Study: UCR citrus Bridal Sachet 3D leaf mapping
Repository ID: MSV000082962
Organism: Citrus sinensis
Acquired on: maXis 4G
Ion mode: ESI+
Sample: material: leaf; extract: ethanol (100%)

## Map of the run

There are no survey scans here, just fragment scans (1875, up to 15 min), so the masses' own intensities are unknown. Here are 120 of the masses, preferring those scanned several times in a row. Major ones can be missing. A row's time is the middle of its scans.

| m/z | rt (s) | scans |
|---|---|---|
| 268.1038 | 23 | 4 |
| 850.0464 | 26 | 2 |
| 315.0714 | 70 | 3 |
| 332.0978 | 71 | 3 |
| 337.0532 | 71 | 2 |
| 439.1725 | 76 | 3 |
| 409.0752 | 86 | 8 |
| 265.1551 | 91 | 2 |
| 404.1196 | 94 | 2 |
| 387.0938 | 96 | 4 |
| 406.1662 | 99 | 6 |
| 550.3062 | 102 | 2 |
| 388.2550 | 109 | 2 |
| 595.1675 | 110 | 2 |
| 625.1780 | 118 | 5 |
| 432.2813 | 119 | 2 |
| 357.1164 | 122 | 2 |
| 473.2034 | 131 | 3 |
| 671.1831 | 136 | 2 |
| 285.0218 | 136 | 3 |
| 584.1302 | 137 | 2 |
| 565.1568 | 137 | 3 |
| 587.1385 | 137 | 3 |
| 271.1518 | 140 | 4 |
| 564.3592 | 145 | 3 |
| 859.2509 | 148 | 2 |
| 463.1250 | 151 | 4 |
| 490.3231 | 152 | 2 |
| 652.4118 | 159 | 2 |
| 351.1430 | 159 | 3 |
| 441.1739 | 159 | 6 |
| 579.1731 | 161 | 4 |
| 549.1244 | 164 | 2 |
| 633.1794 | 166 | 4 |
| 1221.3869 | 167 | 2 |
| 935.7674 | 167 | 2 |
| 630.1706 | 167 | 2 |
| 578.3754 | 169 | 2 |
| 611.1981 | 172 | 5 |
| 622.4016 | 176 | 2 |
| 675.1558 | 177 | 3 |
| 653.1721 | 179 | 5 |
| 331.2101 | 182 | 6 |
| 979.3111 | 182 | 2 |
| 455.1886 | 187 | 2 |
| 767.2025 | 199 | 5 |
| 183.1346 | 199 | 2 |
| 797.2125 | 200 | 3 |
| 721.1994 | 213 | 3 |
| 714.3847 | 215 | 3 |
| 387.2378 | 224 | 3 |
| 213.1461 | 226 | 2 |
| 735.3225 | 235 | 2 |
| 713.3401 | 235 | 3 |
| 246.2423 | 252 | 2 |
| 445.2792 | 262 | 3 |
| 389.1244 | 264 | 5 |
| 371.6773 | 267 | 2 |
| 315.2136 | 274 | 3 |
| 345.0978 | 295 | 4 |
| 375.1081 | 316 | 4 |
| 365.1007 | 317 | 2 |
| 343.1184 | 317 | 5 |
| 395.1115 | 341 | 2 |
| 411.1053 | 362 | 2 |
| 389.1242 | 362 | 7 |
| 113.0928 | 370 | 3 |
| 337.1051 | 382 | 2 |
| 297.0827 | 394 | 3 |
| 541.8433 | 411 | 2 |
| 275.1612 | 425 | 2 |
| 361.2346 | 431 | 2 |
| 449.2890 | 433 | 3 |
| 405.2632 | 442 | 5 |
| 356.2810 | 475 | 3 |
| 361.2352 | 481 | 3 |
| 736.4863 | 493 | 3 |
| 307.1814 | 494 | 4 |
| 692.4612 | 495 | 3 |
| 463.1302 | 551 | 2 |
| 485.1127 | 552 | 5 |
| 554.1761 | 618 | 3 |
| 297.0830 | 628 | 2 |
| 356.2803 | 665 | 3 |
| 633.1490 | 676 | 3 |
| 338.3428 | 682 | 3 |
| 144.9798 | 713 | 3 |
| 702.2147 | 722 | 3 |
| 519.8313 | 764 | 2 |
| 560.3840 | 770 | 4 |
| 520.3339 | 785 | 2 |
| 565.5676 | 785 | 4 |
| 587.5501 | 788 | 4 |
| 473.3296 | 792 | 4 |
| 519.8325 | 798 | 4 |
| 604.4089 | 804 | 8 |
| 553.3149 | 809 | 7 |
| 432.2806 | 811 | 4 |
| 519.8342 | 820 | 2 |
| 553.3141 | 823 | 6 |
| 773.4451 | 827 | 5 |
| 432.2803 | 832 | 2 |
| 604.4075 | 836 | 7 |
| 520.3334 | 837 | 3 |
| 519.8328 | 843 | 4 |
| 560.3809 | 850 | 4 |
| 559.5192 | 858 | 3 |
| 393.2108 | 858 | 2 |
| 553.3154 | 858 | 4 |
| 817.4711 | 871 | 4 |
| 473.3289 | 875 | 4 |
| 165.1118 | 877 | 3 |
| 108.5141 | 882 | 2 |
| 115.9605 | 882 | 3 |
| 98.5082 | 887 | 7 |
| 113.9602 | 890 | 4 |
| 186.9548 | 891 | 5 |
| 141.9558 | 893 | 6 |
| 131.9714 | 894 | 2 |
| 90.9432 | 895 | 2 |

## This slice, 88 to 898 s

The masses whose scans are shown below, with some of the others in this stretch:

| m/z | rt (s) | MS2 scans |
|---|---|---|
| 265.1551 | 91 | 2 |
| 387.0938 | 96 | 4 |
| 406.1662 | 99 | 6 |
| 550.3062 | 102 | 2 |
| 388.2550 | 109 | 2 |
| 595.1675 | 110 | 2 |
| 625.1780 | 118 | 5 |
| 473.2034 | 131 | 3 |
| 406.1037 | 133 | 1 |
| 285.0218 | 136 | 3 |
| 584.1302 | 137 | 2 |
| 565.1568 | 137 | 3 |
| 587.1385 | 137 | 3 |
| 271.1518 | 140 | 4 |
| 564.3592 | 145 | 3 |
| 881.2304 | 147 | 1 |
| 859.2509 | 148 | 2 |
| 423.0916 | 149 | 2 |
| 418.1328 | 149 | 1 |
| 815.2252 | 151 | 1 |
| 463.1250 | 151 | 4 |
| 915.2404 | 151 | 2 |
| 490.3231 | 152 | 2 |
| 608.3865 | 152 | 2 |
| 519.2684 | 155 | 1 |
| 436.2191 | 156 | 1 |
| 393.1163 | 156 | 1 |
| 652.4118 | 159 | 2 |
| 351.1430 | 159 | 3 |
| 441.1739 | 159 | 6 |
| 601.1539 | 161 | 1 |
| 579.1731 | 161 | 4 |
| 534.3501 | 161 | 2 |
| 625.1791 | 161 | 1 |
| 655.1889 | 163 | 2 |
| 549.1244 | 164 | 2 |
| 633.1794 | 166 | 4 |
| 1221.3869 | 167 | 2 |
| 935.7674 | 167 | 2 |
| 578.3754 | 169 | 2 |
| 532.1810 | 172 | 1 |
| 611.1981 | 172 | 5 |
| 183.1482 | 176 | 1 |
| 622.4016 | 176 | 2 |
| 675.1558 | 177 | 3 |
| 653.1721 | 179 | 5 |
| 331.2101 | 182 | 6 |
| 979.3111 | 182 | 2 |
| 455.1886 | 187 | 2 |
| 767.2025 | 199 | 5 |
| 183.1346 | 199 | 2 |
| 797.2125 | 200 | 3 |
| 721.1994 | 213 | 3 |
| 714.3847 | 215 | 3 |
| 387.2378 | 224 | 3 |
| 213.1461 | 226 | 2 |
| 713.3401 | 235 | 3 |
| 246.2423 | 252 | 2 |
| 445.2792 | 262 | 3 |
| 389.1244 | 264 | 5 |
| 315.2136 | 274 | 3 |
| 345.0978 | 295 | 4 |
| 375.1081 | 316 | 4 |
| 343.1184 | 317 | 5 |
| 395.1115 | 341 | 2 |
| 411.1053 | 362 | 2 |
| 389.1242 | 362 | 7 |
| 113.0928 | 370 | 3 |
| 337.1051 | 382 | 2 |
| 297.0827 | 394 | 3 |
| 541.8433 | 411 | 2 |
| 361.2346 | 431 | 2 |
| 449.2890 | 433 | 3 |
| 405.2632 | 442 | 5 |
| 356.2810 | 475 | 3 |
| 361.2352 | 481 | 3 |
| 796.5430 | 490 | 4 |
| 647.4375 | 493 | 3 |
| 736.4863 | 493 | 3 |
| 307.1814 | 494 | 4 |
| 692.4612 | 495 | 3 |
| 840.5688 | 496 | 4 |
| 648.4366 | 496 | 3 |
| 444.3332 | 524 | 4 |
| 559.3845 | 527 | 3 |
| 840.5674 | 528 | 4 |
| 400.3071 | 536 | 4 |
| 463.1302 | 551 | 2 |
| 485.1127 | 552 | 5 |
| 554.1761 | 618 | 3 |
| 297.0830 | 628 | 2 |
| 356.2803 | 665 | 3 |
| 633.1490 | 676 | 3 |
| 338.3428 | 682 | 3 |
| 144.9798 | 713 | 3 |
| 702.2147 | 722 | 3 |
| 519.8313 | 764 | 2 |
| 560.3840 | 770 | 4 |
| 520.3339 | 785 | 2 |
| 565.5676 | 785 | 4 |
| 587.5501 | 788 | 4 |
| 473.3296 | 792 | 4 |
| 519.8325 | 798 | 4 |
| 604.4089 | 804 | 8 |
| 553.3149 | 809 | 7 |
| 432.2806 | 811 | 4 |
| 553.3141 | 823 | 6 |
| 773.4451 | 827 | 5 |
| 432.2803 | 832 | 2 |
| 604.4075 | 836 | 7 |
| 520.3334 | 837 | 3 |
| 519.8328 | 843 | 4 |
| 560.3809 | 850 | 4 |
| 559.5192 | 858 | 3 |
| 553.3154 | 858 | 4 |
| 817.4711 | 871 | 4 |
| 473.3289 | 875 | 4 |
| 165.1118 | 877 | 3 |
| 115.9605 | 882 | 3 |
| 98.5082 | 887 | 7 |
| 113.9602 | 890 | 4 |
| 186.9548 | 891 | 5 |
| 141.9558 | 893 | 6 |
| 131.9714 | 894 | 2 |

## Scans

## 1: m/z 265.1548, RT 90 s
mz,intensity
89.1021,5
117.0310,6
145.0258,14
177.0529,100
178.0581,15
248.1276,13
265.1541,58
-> [M+H]+, C14H20N2O3, COc1cc(C=CC(=O)NCCCCN)ccc1O, Feruloylputrescine [level 2].
Peak formulas, by exact mass:
177.0529 C10H9O3+ feruloyl acylium
248.1276 C14H18NO3+ (NH3 lost)
265.1541 precursor

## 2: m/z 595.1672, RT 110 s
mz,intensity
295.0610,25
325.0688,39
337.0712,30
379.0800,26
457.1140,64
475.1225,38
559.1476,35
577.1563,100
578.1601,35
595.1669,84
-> Vicenin 2, C27H30O15, [M+H]+, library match (level 2). SMILES O=c1cc(-c2ccc(O)cc2)oc2c(C3OC(CO)C(O)C(O)C3O)c(O)c(C3OC(CO)C(O)C(O)C3O)c(O)c12.
Peak formulas, by exact mass:
295.0610 C17H11O5+
325.0688 C18H13O6+
337.0712 C19H13O6+
475.1225 C23H23O11+
559.1476 C27H27O13+ (2 H2O lost)
577.1563 C27H29O14+ (H2O lost)
595.1669 precursor

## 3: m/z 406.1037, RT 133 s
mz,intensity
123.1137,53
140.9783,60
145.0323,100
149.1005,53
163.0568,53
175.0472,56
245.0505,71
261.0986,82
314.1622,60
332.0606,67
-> Ion C16H19F3N3O4S+; neutral C16H18F3N3O4S, RDBE 8; structure open.
Peak formulas, by exact mass:
140.9783 C3F3O3+
145.0323 C6H9O2S+
175.0472 C7H6F3N2+

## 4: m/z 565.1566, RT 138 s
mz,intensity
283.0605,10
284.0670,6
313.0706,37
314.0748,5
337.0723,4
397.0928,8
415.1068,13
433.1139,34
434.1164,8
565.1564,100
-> Composition C26H29O14+; not identified further. (p = 1.00). Class: Flavonoids.
Peak formulas, by exact mass:
283.0605 C16H11O5+
313.0706 C17H13O6+
415.1068 C14H23O14+
433.1139 C21H21O10+
565.1564 precursor

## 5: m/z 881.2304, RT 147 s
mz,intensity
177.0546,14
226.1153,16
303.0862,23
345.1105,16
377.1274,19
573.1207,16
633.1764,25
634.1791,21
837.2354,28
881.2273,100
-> Best ion formula, uncertain: C37H46NaO23+. Another ion of the same compound would help confirm this. (p = 0.79).
Peak formulas, by exact mass:
177.0546 C10H9O3+
303.0862 C16H15O6+
837.2354 C36H46NaO21+ (CO2 lost)
881.2273 precursor

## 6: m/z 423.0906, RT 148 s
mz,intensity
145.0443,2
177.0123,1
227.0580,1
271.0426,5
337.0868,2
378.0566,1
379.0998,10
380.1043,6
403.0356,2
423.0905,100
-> Best ion formula, uncertain: C17H20NaO11+. (p = 0.58).
Peak formulas, by exact mass:
337.0868 C14H18NaO8+ (C3H2O3 lost)
379.0998 C16H20NaO9+ (CO2 lost)
423.0905 precursor

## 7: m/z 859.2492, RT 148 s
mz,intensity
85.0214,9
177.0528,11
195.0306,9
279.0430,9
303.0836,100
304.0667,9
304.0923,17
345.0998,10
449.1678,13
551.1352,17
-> Best ion formula, uncertain: C37H47O23+. This scan alone may not settle the call. (p = 0.81).
Peak formulas, by exact mass:
177.0528 C10H9O3+
303.0836 C16H15O6+
345.0998 C11H21O12+
449.1678 C19H29O12+
551.1352 C25H27O14+

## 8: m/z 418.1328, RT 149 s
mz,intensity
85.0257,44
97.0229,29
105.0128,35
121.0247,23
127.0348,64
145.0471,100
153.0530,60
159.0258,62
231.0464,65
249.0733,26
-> Best ion formula, uncertain: C17H24NO11+. This scan alone may not settle the call. Much of the strong signal is not assigned to this ion.

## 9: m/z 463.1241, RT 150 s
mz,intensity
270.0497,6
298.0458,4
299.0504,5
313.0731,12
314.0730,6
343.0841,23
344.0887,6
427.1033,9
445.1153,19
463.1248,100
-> Best ion formula, uncertain: C22H23O11+. May be an in-source fragment.

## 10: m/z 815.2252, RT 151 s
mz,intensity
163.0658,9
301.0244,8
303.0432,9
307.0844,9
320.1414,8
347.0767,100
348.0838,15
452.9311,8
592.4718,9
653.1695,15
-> Best ion formula, uncertain: C35H43O22+. (p = 0.83).
Peak formulas, by exact mass:
307.0844 C8H19O12+
347.0767 C17H15O8+
653.1695 C29H33O17+
Candidates for C35H42O22 [M+H]+, with the chance of each:
COc1cc(-c2oc3c(OC)c(O)cc(O)c3c(=O)c2OC2OC(COC(=O)CC(C)(O)CC(=O)OC3OC(CO)C(O)C(O)C3O)C(O)C(O)C2O)ccc1O, p=14%
something else, p=86%

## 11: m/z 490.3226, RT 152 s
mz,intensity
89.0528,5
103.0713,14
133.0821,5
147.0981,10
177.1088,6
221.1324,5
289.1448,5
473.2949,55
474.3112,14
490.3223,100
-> Tentatively COCCOCCOCCOCCOCCOCCOCCOCCOCCOCCO (C21H44O11, [M+NH4]+). This scan alone may not settle the call. (p = 0.60).
Peak formulas, by exact mass:
221.1324 C17H17+
473.2949 C21H45O11+ (NH3 lost)
490.3223 precursor
Candidates for C21H44O11 [M+NH4]+, with the chance of each:
COCCOCCOCCOCCOCCOCCOCCOCCOCCOCCO, p=60%
something else, p=40%

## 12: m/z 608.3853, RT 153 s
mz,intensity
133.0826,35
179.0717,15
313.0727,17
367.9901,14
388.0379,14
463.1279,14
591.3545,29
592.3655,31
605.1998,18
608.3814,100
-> Best ion formula, uncertain: C26H58NO14+. This scan alone may not settle the call.

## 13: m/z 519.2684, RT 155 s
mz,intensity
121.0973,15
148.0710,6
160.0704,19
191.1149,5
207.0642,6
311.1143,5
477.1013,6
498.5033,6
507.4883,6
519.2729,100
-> Best ion formula, uncertain: C27H39N2O8+. This scan alone may not settle the call.

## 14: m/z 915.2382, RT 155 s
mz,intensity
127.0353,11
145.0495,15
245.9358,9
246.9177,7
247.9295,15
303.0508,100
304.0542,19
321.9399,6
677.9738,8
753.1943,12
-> Best ion formula, uncertain: C39H47O25+. (p = 0.79).
Peak formulas, by exact mass:
145.0495 C6H9O4+
303.0508 C15H11O7+

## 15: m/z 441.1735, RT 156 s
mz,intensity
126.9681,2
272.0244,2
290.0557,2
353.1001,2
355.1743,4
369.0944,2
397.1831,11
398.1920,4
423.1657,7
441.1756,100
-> Best ion formula, uncertain: C19H30NaO10+. This scan alone may not settle the call.

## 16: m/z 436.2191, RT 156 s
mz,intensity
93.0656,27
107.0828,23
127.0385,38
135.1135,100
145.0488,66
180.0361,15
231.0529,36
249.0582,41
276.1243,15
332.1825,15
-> Composition C19H34NO10+; not identified further.

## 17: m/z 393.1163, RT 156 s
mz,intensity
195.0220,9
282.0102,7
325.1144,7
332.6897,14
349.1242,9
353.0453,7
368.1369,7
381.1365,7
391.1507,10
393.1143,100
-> Composition C17H22NaO9+; not identified further. Another ion of the same compound would help confirm this.

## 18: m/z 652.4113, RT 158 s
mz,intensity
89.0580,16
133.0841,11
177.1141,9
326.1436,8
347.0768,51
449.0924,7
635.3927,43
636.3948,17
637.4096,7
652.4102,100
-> Best ion formula, uncertain: C28H62NO15+. This scan alone may not settle the call.

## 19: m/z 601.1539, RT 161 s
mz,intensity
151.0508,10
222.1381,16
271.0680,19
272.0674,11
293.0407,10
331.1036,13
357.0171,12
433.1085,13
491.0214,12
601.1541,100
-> Best ion formula, uncertain: C27H30NaO14+. This scan alone may not settle the call. (p = 0.69).
Peak formulas, by exact mass:
331.1036 C14H19O9+
357.0171 C15H10NaO9+
601.1541 precursor
Candidates for C27H30O14 [M+Na]+, with the chance of each:
CC1OC(OCC2OC(Oc3cc(O)c4c(=O)c(O)c(-c5ccccc5)oc4c3)C(O)C(O)C2O)C(O)C(O)C1O, p=9%
CC1OC(OC2C(CO)OC(Oc3ccc4c(=O)cc(-c5ccc(O)c(O)c5)oc4c3)C(O)C2O)C(O)C(O)C1O, p=6%
CC1OC(OCC2OC(Oc3ccc4oc(-c5ccc(O)cc5)cc(=O)c4c3O)C(O)C(O)C2O)C(O)C(O)C1O, p=5%
something else, p=80%

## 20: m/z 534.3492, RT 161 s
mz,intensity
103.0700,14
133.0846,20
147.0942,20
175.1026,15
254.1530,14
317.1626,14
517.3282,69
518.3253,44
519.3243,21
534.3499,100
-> Best ion formula, uncertain: C23H52NO12+. This scan alone may not settle the call.

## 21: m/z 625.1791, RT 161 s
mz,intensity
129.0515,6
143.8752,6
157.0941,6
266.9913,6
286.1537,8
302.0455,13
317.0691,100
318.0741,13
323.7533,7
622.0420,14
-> Composition C28H33O16+; not identified further. (p = 0.94).
Peak formulas, by exact mass:
317.0691 C9H17O12+

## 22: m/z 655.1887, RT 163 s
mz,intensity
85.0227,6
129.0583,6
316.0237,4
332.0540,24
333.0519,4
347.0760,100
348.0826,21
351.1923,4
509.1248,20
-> Composition C29H35O17+; not identified further. (p = 1.00).
Peak formulas, by exact mass:
347.0760 C17H15O8+
351.1923 C23H27O3+
509.1248 C23H25O13+

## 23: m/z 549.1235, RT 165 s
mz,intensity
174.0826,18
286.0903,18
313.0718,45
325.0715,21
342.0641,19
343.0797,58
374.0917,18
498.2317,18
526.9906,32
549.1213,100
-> Best ion formula, uncertain: C25H25O14+.

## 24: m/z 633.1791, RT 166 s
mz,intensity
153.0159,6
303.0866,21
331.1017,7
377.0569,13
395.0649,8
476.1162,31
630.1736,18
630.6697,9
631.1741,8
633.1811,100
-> Ion C28H34NaO15+, likely [M+Na]+ of C28H34O15; structure open. (p = 0.94).
Peak formulas, by exact mass:
153.0159 C5H6NaO4+
303.0866 C16H15O6+
377.0569 C10H17O15+
Candidates for C28H34O15 [M+Na]+, with the chance of each:
Hesperidin, COc1ccc(C2CC(=O)c3c(O)cc(OC4OC(COC5OC(C)C(O)C(O)C5O)C(O)C(O)C4O)cc3O2)cc1O, p=19%
Clematin, COc1cc(C2CC(=O)c3c(O)cc(OC4OC(COC5OC(C)C(O)C(O)C5O)C(O)C(O)C4O)cc3O2)ccc1O, p=9%
Neohesperidin, COc1ccc(C2CC(=O)c3c(O)cc(OC4OC(CO)C(O)C(O)C4OC4OC(C)C(O)C(O)C4O)cc3O2)cc1O, p=5%
COc1ccc(C2CC(=O)c3c(O)cc(OC4OCC(O)(COC5OC(C)C(O)C(O)C5O)C(O)C4O)cc3O2)cc1O, p=5%
COc1ccc(C2CC(=O)c3c(O)cc(OC4OC(C(O)C5OC(C)C(O)C(O)C5O)C(O)C(O)C4O)cc3O2)cc1O, p=4%
something else, p=58%

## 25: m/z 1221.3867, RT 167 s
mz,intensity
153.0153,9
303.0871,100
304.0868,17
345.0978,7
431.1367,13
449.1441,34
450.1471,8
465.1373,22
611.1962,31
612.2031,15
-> Elutes with scan 24, and together they fit one molecule, C28H34O15, as [M+Na]+ there and [2M+H]+ here. So this ion is probably C56H69O30+.
Peak formulas, by exact mass:
303.0871 C16H15O6+
345.0978 C18H17O7+
431.1367 C15H27O14+
465.1373 C22H25O11+

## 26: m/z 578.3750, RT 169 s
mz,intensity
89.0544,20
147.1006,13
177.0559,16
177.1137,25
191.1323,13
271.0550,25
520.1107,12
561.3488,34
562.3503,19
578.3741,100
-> Best ion formula, uncertain: C25H56NO13+.

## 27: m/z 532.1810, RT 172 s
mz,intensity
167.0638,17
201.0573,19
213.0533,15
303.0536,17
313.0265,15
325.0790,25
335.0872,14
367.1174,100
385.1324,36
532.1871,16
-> Best ion formula, uncertain: C26H30NO11+. (p = 0.50).
Peak formulas, by exact mass:
213.0533 C13H9O3+
335.0872 C20H15O5+
367.1174 C21H19O6+

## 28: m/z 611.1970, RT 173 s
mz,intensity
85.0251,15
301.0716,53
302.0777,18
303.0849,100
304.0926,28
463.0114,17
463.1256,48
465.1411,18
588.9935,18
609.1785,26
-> Likely Hesperidin, COc1ccc(C2CC(=O)c3c(O)cc(OC4OC(COC5OC(C)C(O)C(O)C5O)C(O)C(O)C4O)cc3O2)cc1O or a close isomer (C28H34O15, [M+H]+). (p = 0.81).
Peak formulas, by exact mass:
301.0716 C16H13O6+
303.0849 C16H15O6+
463.1256 C22H23O11+
465.1411 C22H25O11+
Candidates for C28H34O15 [M+H]+, with the chance of each:
Hesperidin, COc1ccc(C2CC(=O)c3c(O)cc(OC4OC(COC5OC(C)C(O)C(O)C5O)C(O)C(O)C4O)cc3O2)cc1O, p=15%
Clematin, COc1cc(C2CC(=O)c3c(O)cc(OC4OC(COC5OC(C)C(O)C(O)C5O)C(O)C(O)C4O)cc3O2)ccc1O, p=5%
Neohesperidin, COc1ccc(C2CC(=O)c3c(O)cc(OC4OC(CO)C(O)C(O)C4OC4OC(C)C(O)C(O)C4O)cc3O2)cc1O, p=4%
COc1cc(C2=C(OC3OC(COC4OC(C)C(O)C(O)C4O)C(O)C(O)C3O)C=C3C(O)=CC(O)=CC3O2)ccc1O, p=4%
COc1ccc(C=CC(=O)c2c(O)cc(OC3OC(CO)C(O)C(O)C3OC3OC(C)C(O)C(O)C3O)cc2O)cc1O, p=3%
something else, p=69%

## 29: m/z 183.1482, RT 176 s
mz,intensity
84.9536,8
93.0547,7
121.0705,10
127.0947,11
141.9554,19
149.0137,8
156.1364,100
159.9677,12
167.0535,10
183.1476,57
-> Ion C10H19N2O+, likely [M+H]+ of C10H18N2O; structure open. This scan alone may not settle the call. (p = 0.86).
Peak formulas, by exact mass:
156.1364 C9H18NO+ (HCN lost)
183.1476 precursor

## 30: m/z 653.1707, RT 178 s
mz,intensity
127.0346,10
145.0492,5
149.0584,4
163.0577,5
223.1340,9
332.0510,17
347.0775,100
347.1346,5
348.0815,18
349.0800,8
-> Ion C29H33O17+, likely [M+H]+ of C29H32O17; structure open. (p = 0.92).
Peak formulas, by exact mass:
145.0492 C6H9O4+
149.0584 C9H9O2+
223.1340 C13H19O3+
347.1346 C15H23O9+
Candidates for C29H32O17 [M+H]+, with the chance of each:
COc1cc(-c2oc3c(OC)c(O)cc(O)c3c(=O)c2OC2OC(COC(=O)CC(C)(O)CC(=O)O)C(O)C(O)C2O)ccc1O, p=29%
COc1cc(-c2oc3cc(O)c(OC)c(O)c3c(=O)c2OC2OC(COC(=O)CC(C)(O)CC(=O)O)C(O)C(O)C2O)ccc1O (in silico), p=7%
something else, p=64%

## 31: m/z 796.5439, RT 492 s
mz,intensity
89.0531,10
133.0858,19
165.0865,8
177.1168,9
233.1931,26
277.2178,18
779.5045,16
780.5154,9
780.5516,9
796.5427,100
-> Best ion formula, uncertain: C40H78NO14+. This scan alone may not settle the call.

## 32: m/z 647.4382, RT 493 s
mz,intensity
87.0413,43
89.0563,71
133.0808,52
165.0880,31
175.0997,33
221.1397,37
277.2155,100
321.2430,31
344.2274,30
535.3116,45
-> Best ion formula, uncertain: C34H63O11+. This scan alone may not settle the call. Much of the strong signal is not assigned to this ion.

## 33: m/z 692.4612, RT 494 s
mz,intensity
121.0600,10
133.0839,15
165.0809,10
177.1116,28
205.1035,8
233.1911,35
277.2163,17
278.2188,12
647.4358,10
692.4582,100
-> Best ion formula, uncertain: C36H67O12+. What was isolated is the M+1 isotope of that ion. (p = 0.73)

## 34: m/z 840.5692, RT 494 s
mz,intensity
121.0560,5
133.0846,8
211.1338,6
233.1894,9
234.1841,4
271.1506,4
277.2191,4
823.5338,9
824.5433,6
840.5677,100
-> Best ion formula, uncertain: C42H82NO15+. This spectrum alone may not be enough to confirm it. (p = 0.63).
Peak formulas, by exact mass:
211.1338 C12H19O3+
233.1894 C16H25O+
234.1841 C15H24NO+
271.1506 C14H23O5+
823.5338 C42H79O15+ (NH3 lost)
840.5677 precursor

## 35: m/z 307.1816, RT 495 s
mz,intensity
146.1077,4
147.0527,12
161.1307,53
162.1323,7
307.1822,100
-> Composition C20H23N2O+; not identified further. This scan alone may not settle the call. (p = 0.98).
Peak formulas, by exact mass:
161.1307 C12H17+
307.1822 precursor

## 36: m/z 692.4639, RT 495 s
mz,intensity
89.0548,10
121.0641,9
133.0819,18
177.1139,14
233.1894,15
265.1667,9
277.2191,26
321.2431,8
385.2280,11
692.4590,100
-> Best ion formula, uncertain: C36H67O12+. What was isolated is the M+1 isotope of that ion.

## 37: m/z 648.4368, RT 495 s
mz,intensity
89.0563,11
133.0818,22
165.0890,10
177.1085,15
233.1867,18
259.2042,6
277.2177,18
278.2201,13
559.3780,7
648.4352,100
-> Best ion formula, uncertain: C34H63O11+. What was isolated is the M+1 isotope of that ion.

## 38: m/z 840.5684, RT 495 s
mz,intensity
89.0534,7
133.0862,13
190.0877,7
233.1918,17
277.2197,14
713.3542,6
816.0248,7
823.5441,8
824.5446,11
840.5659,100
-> Best ion formula, uncertain: C42H82NO15+. This scan alone may not settle the call.

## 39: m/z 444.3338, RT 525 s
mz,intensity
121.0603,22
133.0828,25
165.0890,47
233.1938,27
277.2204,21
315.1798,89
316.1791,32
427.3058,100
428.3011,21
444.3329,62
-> Best ion formula, uncertain: C24H46NO6+. (p = 0.61).
Peak formulas, by exact mass:
165.0890 C10H13O2+
315.1798 C16H27O6+
427.3058 C24H43O6+ (NH3 lost)
428.3011 C23H42NO6+ (CH4 lost)
444.3329 precursor
Candidates for C24H42O6 [M+NH4]+, with the chance of each:
CCCCCC(C)(C)c1ccc(OCCOCCOCCOCCOCCO)cc1, p=11%
CCCCCCCCc1ccc(OCCOCCOCCOCCOCCO)cc1, p=4%
something else, p=85%

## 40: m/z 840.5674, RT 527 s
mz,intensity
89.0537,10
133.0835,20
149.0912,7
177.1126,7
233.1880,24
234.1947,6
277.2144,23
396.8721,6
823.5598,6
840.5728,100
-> Best ion formula, uncertain: C42H82NO15+.

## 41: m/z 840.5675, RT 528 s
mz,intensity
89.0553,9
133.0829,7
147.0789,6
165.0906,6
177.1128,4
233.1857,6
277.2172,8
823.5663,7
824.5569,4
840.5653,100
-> Best ion formula, uncertain: C42H82NO15+.

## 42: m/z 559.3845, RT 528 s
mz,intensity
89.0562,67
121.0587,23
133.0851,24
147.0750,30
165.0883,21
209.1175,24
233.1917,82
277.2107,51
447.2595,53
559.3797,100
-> Composition C30H55O9+; not identified further. Another ion of the same compound would help confirm this. Much of the strong signal is not assigned to this ion.

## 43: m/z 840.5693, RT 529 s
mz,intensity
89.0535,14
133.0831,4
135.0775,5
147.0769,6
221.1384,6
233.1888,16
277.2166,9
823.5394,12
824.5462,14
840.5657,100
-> Best ion formula, uncertain: C42H82NO15+. This spectrum alone may not be enough to confirm it. (p = 0.67).
Peak formulas, by exact mass:
221.1384 C10H21O5+
233.1888 C16H25O+
277.2166 C18H29O2+
823.5394 C42H79O15+ (NH3 lost)
840.5657 precursor

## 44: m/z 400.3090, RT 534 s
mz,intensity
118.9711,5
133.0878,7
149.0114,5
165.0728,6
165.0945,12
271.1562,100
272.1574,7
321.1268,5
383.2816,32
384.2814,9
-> Composition C22H42NO5+; not identified further. This scan alone may not settle the call.

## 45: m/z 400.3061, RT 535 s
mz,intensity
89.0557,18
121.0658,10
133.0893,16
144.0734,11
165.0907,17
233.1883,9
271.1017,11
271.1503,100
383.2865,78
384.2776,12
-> Tentatively Triton X-45(n=4), CC(C)(C)CC(C)(C)c1ccc(OCCOCCOCCOCCO)cc1 (C22H38O5, [M+NH4]+). (p = 0.52). Class: Benzene and substituted derivatives. This scan alone may not settle the call.
Peak formulas, by exact mass:
121.0658 C8H9O+
165.0907 C10H13O2+
271.1503 C14H23O5+
Candidates for C22H38O5 [M+NH4]+, with the chance of each:
Triton X-45(n=4), CC(C)(C)CC(C)(C)c1ccc(OCCOCCOCCOCCO)cc1, p=52%
something else, p=48%

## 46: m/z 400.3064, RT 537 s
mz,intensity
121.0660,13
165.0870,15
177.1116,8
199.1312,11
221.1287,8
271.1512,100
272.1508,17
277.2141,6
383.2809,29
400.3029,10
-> Best ion formula, uncertain: C22H42NO5+. (p = 0.86).
Peak formulas, by exact mass:
199.1312 C11H19O3+
271.1512 C14H23O5+
272.1508 C13H22NO5+
383.2809 C22H39O5+ (NH3 lost)
400.3029 precursor

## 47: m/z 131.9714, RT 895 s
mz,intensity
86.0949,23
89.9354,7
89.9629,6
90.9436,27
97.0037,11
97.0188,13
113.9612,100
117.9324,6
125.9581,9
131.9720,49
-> Reads as inorganic or metal-containing ion. (p = 0.80)

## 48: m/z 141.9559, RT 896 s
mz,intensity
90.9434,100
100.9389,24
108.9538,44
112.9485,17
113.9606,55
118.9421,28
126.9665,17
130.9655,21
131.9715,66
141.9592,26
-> Reads as inorganic or metal-containing ion. (p = 0.80)

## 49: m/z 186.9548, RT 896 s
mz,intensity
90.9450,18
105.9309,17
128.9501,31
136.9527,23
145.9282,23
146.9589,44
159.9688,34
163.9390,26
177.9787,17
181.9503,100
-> Reads as inorganic or metal-containing ion. This scan alone may not settle the call. (p = 0.78)

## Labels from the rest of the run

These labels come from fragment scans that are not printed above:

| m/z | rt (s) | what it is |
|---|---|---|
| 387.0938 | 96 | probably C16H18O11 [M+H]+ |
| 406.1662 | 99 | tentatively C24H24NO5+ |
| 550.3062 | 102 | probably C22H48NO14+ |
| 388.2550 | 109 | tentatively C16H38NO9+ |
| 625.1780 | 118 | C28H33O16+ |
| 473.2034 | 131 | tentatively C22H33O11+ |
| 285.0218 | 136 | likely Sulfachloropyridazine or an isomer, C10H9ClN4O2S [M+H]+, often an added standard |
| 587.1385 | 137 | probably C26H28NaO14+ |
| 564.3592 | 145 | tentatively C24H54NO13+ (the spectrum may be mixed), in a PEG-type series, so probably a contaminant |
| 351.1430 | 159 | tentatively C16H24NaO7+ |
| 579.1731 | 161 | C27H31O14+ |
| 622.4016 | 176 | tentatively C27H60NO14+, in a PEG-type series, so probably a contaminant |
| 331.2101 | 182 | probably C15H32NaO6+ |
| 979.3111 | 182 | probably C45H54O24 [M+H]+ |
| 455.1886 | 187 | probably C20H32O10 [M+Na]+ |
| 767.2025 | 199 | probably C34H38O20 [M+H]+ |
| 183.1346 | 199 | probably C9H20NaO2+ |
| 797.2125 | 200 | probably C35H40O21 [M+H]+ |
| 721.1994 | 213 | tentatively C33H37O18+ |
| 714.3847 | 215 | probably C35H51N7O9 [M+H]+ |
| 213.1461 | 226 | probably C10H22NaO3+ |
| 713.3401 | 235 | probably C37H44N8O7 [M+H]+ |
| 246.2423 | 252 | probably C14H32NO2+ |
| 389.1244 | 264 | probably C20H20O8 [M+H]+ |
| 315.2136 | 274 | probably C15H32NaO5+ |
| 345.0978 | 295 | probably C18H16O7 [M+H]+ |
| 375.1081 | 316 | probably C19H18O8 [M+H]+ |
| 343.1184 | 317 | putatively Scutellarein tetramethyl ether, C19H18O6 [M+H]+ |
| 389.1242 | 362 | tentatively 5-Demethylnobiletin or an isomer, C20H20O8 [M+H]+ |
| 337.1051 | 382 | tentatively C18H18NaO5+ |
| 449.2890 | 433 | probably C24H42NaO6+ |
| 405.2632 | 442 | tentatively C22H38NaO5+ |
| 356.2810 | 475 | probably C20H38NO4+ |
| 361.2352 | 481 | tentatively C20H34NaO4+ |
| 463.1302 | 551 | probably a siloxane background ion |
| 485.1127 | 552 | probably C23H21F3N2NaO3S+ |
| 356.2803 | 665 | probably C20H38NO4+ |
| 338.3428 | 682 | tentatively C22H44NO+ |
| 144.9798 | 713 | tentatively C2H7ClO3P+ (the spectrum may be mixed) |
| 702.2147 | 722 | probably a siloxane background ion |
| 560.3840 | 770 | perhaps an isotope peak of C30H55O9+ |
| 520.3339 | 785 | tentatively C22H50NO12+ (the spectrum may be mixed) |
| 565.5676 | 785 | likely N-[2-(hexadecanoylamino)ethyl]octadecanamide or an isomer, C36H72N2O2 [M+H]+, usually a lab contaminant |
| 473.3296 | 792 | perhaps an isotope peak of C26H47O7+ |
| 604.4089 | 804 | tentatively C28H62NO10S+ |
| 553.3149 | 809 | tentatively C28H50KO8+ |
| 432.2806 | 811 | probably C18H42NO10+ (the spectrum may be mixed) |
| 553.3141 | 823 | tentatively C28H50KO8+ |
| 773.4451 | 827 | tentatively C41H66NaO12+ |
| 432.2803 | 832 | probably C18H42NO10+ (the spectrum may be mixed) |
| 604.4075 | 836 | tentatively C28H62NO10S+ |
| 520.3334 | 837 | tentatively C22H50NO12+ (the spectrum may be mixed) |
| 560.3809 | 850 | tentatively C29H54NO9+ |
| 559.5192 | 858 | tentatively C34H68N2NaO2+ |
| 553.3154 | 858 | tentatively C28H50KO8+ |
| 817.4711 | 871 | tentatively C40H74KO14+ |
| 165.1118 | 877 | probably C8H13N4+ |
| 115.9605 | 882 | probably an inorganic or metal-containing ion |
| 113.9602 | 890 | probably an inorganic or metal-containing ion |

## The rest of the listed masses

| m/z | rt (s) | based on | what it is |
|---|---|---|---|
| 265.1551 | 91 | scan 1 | putatively Feruloylputrescine, C14H20N2O3 [M+H]+ |
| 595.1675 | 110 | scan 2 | putatively Vicenin 2, C27H30O15 [M+H]+ |
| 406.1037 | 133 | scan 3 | C16H19F3N3O4S+ |
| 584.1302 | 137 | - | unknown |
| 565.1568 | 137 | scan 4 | C26H29O14+ |
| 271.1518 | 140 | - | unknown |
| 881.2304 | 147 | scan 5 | tentatively C37H46NaO23+ |
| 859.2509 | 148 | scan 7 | tentatively C37H47O23+ |
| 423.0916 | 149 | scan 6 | tentatively C17H20NaO11+ |
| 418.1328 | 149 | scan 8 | tentatively C17H24NO11+ (the spectrum may be mixed) |
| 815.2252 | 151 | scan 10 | tentatively C35H43O22+ |
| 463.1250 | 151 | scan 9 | tentatively C22H23O11+ |
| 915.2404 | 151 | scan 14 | tentatively C39H47O25+ |
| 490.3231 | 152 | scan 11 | tentatively COCCOCCOCCOCCOCCOCCOCCOCCOCCOCCO, C21H44O11 [M+NH4]+, usually a lab contaminant |
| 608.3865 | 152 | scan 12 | tentatively C26H58NO14+, in a PEG-type series, so probably a contaminant |
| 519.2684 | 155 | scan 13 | tentatively C27H39N2O8+ |
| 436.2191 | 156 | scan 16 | probably C19H34NO10+ |
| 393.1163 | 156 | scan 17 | probably C17H22NaO9+ |
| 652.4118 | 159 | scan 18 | tentatively C28H62NO15+, in a PEG-type series, so probably a contaminant |
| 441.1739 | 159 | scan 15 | tentatively C19H30NaO10+ |
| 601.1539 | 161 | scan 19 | tentatively C27H30NaO14+ |
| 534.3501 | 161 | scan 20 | tentatively C23H52NO12+, in a PEG-type series, so probably a contaminant |
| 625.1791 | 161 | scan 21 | C28H33O16+ |
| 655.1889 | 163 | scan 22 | C29H35O17+ |
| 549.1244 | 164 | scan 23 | tentatively C25H25O14+ |
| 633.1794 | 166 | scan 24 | probably C28H34O15 [M+Na]+ |
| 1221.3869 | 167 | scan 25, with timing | probably [2M+H]+ of the molecule that gives 633.1794 (C28H34O15) |
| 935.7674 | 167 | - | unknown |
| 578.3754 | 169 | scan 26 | tentatively C25H56NO13+, in a PEG-type series, so probably a contaminant |
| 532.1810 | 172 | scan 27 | tentatively C26H30NO11+ |
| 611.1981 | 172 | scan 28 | likely Hesperidin or an isomer, C28H34O15 [M+H]+ |
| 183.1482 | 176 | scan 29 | probably C10H18N2O [M+H]+ |
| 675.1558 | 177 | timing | probably [M+Na]+ of the molecule that gives 653.1721 (C29H32O17) |
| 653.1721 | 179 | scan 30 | probably C29H32O17 [M+H]+ |
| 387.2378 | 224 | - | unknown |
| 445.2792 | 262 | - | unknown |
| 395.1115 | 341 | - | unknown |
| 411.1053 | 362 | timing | probably [M+Na]+ of the molecule that gives 389.1242 (tentatively 5-Demethylnobiletin or an isomer) |
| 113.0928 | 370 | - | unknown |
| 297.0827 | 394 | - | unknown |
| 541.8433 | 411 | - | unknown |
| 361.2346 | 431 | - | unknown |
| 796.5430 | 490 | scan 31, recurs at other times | tentatively C40H78NO14+ (perhaps background, or a peak's tail) |
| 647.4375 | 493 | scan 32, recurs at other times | tentatively C34H63O11+ (the spectrum may be mixed) (perhaps background, or a peak's tail) |
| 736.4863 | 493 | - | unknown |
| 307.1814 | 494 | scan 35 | probably C20H23N2O+ |
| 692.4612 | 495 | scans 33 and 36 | perhaps an isotope peak of C36H67O12+ |
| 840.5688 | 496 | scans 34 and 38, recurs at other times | tentatively C42H82NO15+ (perhaps background, or a peak's tail) |
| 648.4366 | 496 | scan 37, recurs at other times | perhaps an isotope peak of C34H63O11+ (perhaps background, or a peak's tail) |
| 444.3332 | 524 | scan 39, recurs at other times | tentatively C24H46NO6+ (perhaps background, or a peak's tail) |
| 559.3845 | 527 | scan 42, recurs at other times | probably C30H55O9+ (the spectrum may be mixed) (perhaps background, or a peak's tail) |
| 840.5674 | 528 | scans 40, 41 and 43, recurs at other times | tentatively C42H82NO15+ (perhaps background, or a peak's tail) |
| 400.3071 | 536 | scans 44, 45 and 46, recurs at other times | tentatively Triton X-45(n=4), C22H38O5 [M+NH4]+, usually a lab contaminant (perhaps background, or a peak's tail) |
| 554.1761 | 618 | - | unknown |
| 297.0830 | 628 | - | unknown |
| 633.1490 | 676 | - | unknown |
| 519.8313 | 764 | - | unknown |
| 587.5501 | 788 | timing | probably [M+Na]+ of the molecule that gives 565.5676 (likely N-[2-(hexadecanoylamino)ethyl]octadecanamide or an isomer), usually a lab contaminant |
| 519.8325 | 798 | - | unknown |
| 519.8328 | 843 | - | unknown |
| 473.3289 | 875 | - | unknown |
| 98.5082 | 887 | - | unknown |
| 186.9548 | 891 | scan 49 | probably an inorganic or metal-containing ion |
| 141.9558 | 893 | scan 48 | probably an inorganic or metal-containing ion |
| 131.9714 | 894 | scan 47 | probably an inorganic or metal-containing ion |

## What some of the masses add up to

- At 166 s, 2 masses probably come from one molecule, C28H34O15: 633.1794 [M+Na]+ and 1221.3869 [2M+H]+.
- At 179 s, 2 masses probably come from one molecule, C29H32O17: 653.1721 [M+H]+ and 675.1558 [M+Na]+.
- At 362 s, 2 masses probably come from one molecule, tentatively 5-Demethylnobiletin or an isomer (C20H20O8): 389.1242 [M+H]+ and 411.1053 [M+Na]+.
- At 785 s, 2 masses probably come from one molecule, likely N-[2-(hexadecanoylamino)ethyl]octadecanamide or an isomer (C36H72N2O2), usually a lab contaminant: 565.5676 [M+H]+ and 587.5501 [M+Na]+.